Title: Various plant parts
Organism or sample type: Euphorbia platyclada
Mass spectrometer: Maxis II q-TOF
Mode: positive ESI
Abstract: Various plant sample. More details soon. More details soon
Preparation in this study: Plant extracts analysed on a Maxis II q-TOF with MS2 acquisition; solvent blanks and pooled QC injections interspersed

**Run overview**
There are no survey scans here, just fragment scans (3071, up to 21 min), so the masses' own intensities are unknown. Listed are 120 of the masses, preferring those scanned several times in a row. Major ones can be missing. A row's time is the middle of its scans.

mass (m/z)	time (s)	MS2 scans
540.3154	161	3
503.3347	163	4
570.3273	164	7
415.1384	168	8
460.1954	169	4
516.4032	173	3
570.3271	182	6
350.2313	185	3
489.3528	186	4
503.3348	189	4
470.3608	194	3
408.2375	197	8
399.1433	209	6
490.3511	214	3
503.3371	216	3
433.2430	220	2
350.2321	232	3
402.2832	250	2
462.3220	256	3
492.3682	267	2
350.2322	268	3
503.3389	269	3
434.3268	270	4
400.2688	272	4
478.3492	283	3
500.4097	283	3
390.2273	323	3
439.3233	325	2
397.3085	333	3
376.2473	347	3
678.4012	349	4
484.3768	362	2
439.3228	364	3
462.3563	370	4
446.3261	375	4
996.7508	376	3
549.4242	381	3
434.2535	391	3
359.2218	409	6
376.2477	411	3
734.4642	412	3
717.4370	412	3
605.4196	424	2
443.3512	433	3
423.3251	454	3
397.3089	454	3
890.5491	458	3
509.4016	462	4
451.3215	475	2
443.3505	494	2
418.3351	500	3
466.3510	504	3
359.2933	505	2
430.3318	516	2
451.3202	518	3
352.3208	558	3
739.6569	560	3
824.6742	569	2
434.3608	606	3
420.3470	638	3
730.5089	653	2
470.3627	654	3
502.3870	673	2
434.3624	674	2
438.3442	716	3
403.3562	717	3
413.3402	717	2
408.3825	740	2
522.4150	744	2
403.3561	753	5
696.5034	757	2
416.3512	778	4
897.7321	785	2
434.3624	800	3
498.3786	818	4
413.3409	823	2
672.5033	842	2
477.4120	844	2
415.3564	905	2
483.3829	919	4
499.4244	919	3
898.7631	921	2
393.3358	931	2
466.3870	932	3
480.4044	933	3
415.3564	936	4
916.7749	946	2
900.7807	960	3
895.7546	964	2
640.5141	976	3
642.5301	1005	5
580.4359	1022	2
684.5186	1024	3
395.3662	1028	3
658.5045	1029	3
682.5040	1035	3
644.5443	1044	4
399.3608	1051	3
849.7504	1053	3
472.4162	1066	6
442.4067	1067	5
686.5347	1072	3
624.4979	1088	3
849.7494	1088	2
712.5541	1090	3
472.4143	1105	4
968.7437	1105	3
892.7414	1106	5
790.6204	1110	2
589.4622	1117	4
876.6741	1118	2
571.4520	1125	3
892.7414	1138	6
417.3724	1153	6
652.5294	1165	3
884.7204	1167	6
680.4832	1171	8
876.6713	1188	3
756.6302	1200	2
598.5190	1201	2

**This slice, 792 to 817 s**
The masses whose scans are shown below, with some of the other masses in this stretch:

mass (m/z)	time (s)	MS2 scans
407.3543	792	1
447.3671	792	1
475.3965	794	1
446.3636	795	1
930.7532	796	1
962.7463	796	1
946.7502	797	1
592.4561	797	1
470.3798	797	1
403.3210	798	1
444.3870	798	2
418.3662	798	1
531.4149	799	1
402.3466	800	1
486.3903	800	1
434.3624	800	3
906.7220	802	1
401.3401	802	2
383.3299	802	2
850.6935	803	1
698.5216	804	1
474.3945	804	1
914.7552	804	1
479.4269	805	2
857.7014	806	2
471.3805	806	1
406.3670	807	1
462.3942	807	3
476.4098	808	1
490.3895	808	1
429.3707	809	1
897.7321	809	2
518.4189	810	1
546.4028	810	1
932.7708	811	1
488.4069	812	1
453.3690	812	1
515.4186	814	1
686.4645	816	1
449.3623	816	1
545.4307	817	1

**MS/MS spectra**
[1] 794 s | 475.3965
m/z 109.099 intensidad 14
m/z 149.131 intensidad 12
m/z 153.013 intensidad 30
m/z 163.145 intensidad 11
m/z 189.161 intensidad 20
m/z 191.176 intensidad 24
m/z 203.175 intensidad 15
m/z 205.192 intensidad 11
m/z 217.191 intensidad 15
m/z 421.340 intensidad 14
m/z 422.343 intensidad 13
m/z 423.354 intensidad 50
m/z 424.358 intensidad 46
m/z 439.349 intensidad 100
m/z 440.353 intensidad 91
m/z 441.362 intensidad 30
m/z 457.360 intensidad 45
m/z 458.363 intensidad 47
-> Composition C30H52NO3+; not identified further. What was isolated is the M+1 isotope of that ion.

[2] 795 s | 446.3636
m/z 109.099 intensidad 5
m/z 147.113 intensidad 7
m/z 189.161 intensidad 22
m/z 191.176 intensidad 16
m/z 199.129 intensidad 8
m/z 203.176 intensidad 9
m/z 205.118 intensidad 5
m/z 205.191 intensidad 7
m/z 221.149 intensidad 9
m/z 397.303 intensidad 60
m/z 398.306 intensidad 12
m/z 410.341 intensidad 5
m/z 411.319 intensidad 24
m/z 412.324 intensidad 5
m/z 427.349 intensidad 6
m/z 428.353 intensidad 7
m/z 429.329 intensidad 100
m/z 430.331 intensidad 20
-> Ion formula probably C28H48NO3+. Much of the strong signal is not assigned to this ion.

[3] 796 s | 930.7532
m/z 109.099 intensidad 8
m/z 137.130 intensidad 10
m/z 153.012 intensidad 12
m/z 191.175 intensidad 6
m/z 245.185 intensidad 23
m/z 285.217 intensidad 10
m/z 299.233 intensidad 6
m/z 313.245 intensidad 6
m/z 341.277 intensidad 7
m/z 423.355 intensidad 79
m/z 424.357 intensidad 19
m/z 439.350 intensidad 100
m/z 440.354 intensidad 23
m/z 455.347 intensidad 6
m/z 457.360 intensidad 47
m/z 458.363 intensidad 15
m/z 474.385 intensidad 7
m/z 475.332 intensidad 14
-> Composition C60H100NO6+; not identified further. Another ion of the same compound would help confirm this. Much of the strong signal is not assigned to this ion.

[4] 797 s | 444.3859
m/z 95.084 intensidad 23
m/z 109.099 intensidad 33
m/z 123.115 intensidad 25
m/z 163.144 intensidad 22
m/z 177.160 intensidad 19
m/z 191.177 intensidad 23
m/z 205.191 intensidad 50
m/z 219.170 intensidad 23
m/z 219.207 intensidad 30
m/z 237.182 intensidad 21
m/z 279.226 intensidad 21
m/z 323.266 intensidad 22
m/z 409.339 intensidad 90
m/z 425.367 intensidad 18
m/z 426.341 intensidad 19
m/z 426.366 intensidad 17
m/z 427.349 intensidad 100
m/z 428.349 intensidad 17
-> Composition C29H50NO2+; not identified further. This scan alone may not settle the call. Much of the strong signal is not assigned to this ion.

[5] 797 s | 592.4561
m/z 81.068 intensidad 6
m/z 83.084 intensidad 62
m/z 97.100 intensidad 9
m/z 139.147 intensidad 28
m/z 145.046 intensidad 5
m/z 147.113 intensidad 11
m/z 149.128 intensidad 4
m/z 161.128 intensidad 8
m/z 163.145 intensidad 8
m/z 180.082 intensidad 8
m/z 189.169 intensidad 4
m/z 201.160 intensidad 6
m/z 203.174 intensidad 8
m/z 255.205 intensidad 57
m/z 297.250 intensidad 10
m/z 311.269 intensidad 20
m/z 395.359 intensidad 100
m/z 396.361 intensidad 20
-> Fragments with one fitting formula: 139.147 C10H19+, 97.100 C7H13+, 83.084 C6H11+. No confident formula. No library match.

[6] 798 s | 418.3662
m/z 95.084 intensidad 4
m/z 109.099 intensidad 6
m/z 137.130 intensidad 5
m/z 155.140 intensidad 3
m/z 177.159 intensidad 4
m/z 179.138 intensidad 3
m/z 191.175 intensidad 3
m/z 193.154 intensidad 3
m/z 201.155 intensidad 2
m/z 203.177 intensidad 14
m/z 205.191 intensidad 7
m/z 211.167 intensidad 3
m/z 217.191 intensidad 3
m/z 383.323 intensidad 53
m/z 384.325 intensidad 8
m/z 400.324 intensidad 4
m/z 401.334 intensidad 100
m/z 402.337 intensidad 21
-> Ion formula probably C27H48NO2+. Another ion of the same compound would help confirm this.

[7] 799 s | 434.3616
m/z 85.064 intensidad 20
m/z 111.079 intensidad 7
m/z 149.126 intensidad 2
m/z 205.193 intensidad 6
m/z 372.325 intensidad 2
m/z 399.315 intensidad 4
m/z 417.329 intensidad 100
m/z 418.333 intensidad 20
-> Ion formula probably C27H48NO3+.

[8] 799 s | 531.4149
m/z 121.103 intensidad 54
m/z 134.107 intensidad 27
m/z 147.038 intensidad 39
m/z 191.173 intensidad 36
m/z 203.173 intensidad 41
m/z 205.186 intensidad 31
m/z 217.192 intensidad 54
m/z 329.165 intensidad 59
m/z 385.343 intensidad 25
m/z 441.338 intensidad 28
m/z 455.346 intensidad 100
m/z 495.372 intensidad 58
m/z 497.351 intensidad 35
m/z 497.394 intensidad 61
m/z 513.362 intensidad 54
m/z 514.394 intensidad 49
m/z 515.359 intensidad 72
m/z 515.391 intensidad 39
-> Composition C32H55N2O4+; not identified further. Another ion of the same compound would help confirm this. (p = 0.92).
Peak formulas, by exact mass: m/z 455.346 C30H47O3+; m/z 147.038 C4H7N2O4+

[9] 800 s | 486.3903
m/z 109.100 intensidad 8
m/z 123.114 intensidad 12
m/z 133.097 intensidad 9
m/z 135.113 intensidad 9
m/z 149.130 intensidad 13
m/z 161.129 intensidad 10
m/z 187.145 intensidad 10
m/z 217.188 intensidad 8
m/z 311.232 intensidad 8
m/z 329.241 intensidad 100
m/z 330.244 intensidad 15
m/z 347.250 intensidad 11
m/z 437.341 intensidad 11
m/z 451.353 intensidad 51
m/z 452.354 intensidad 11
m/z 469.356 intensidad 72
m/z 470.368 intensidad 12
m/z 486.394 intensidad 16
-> Ion formula probably C31H52NO3+. This scan alone may not settle the call.

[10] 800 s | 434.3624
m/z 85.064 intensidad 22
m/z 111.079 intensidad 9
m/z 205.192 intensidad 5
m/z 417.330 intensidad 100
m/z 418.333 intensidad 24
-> Ion formula probably C27H48NO3+.

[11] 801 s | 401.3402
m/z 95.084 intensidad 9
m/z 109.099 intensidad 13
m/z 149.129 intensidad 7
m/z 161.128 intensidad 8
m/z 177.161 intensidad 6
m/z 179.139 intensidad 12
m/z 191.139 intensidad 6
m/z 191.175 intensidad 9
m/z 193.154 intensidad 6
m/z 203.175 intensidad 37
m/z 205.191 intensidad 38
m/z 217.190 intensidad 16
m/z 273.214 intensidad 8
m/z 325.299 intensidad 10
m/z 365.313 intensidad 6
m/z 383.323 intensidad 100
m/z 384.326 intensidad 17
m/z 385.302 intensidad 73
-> Ion formula probably C27H45O2+. Much of the strong signal is not assigned to this ion.

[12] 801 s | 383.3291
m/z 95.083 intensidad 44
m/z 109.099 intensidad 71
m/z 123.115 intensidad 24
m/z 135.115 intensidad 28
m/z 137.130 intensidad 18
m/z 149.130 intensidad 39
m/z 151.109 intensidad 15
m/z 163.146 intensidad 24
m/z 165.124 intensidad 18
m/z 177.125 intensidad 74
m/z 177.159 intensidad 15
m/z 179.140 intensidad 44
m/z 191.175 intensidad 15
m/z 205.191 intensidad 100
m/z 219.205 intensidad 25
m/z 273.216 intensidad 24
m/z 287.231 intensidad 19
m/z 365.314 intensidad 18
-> Formula candidates: C22H43N2O3+, score 0.14. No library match.

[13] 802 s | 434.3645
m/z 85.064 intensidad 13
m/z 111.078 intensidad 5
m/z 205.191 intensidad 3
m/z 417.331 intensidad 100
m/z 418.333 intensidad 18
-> Ion formula probably C27H48NO3+. (p = 0.55).
Peak formulas, by exact mass: m/z 417.331 C27H45O3+; m/z 85.064 C5H9O+

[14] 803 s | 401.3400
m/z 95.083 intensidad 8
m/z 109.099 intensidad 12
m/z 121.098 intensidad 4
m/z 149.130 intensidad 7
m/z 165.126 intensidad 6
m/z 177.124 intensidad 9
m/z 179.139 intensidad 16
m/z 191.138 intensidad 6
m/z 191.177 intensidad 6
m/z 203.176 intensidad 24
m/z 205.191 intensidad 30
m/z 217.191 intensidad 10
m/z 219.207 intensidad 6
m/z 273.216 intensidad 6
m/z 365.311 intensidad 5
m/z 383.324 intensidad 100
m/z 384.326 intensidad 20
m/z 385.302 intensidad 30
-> Ion formula probably C27H45O2+.

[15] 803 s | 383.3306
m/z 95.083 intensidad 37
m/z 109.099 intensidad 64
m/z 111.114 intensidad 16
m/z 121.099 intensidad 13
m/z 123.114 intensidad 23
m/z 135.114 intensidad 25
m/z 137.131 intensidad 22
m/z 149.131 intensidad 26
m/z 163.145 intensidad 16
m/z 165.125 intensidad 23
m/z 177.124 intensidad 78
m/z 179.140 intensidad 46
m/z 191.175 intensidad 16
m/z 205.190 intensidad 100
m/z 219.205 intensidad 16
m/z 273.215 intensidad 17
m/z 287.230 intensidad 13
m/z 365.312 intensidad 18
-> Formula candidates: C22H43N2O3+, score 0.08. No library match.

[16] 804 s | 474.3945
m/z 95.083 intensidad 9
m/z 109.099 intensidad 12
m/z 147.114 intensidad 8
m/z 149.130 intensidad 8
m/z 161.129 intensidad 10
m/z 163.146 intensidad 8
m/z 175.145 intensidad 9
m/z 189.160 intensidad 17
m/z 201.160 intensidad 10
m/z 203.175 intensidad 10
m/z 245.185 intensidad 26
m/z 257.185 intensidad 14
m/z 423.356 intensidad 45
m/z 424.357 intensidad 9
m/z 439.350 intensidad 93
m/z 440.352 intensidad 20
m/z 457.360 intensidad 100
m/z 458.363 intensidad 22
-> Ion formula probably C30H52NO3+. This scan alone may not settle the call. Much of the strong signal is not assigned to this ion.

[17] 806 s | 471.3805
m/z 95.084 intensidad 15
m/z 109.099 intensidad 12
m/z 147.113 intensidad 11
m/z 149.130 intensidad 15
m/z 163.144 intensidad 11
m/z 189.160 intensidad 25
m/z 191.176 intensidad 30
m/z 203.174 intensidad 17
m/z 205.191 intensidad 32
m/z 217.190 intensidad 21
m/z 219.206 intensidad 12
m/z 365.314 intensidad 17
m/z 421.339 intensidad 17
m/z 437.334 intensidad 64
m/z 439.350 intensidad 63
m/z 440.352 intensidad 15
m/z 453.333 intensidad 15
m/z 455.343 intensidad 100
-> Ion C31H51O3+, likely [M+H]+ of C31H50O3; structure open. Much of the strong signal is not assigned to this ion.

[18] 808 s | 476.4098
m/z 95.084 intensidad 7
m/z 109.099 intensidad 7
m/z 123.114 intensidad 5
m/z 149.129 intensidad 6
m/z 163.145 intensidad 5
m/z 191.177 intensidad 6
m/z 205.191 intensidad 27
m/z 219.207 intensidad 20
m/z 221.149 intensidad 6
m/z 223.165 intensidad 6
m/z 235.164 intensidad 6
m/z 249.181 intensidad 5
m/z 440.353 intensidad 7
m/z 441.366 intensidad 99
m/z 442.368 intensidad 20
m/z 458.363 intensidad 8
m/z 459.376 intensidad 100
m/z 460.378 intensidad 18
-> Ion formula probably C30H54NO3+. This scan alone may not settle the call.

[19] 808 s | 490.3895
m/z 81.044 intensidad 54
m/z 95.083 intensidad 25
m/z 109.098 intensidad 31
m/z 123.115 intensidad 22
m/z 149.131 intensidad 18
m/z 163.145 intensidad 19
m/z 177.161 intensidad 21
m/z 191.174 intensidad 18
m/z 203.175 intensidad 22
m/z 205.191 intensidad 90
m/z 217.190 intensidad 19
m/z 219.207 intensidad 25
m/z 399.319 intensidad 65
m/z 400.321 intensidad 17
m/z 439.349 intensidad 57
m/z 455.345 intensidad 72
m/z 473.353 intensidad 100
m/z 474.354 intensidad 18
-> Ion C30H52NO4+, likely [M+NH4]+ of C30H48O4; structure open. Much of the strong signal is not assigned to this ion.

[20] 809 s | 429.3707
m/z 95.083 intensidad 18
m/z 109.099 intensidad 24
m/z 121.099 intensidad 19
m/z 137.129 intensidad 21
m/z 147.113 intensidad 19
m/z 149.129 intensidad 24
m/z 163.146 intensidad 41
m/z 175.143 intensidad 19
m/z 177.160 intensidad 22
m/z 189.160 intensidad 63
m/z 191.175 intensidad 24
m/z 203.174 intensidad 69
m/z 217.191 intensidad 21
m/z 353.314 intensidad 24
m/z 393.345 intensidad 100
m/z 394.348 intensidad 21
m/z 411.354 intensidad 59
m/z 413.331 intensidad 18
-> Formula candidates: C24H49N2O4+, score 0.12. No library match.

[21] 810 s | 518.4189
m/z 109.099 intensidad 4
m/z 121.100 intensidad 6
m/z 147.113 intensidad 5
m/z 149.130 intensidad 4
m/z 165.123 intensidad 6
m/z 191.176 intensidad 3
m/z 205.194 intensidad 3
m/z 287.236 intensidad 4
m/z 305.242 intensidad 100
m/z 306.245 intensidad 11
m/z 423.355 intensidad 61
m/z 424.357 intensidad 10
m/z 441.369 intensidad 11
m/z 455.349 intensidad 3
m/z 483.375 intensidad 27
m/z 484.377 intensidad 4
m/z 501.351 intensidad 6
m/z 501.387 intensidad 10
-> Composition C32H56NO4+; not identified further. This scan alone may not settle the call. Much of the strong signal is not assigned to this ion.

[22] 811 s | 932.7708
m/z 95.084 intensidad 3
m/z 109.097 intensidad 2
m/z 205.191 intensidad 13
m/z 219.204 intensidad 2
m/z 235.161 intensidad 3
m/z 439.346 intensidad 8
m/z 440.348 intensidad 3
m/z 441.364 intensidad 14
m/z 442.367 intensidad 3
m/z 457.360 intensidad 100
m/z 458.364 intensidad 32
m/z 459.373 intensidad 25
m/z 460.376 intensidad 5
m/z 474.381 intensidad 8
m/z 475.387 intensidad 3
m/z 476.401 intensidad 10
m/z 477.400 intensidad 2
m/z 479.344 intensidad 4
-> Ion formula probably C60H102NO6+. Much of the strong signal is not assigned to this ion.

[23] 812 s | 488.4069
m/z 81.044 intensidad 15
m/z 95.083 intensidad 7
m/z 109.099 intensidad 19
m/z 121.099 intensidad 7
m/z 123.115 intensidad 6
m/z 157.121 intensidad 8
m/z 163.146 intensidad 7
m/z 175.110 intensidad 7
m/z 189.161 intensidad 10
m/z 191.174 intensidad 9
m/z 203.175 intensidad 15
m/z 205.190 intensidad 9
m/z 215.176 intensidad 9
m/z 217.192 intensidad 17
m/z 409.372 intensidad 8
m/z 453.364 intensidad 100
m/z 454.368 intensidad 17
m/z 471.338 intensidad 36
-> Composition C31H54NO3+; not identified further. This scan alone may not settle the call.

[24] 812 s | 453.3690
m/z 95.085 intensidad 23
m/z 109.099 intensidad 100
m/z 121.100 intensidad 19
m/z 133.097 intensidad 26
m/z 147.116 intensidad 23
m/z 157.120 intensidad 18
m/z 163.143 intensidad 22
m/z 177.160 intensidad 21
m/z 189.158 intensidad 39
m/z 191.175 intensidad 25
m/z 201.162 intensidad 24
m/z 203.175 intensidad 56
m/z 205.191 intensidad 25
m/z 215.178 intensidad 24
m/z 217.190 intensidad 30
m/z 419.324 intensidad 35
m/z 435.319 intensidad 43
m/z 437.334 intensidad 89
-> Formula candidates: C26H49N2O4+, score 0.38. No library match.

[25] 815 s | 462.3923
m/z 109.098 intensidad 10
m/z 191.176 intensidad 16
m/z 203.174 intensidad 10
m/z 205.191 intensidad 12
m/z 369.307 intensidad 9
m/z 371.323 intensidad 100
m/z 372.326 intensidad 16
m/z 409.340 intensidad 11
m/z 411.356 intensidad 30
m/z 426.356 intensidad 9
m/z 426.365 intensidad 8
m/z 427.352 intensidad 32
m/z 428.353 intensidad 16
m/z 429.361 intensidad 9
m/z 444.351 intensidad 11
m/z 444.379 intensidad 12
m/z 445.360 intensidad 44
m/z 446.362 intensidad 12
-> Ion formula probably C29H52NO3+. Another ion of the same compound would help confirm this. Much of the strong signal is not assigned to this ion.

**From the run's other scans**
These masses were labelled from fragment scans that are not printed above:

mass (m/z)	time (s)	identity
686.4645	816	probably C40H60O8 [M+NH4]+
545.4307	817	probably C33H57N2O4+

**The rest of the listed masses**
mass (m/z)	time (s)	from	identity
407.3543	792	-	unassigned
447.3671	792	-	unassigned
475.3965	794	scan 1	perhaps an isotope peak of C30H52NO3+
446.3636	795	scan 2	tentatively C28H48NO3+ (the spectrum may be mixed)
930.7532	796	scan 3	probably C60H100NO6+ (the spectrum may be mixed)
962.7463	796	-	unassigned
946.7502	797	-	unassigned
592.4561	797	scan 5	unassigned
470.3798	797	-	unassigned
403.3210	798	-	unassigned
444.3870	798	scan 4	probably C29H50NO2+ (the spectrum may be mixed)
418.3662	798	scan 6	tentatively C27H48NO2+
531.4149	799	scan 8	probably C32H55N2O4+
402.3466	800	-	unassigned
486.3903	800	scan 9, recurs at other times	tentatively C31H52NO3+ (perhaps background, or a peak's tail)
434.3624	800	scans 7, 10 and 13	tentatively C27H48NO3+
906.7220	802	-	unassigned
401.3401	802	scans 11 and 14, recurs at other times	tentatively C27H45O2+ (the spectrum may be mixed) (perhaps background, or a peak's tail)
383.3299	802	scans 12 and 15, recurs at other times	unassigned (perhaps background, or a peak's tail)
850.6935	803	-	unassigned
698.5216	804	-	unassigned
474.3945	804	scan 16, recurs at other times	tentatively C30H52NO3+ (the spectrum may be mixed) (perhaps background, or a peak's tail)
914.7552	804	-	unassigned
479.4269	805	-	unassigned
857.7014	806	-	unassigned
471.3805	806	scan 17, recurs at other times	probably C31H50O3 [M+H]+ (the spectrum may be mixed) (perhaps background, or a peak's tail)
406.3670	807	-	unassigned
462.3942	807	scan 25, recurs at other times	tentatively C29H52NO3+ (the spectrum may be mixed) (perhaps background, or a peak's tail)
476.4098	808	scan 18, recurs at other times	tentatively C30H54NO3+ (perhaps background, or a peak's tail)
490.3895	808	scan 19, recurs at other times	probably C30H48O4 [M+NH4]+ (the spectrum may be mixed) (perhaps background, or a peak's tail)
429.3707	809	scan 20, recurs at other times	unassigned (perhaps background, or a peak's tail)
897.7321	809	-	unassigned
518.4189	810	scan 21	probably C32H56NO4+ (the spectrum may be mixed)
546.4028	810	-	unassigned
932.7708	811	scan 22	tentatively C60H102NO6+ (the spectrum may be mixed)
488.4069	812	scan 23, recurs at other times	probably C31H54NO3+ (perhaps background, or a peak's tail)
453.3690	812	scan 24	unassigned
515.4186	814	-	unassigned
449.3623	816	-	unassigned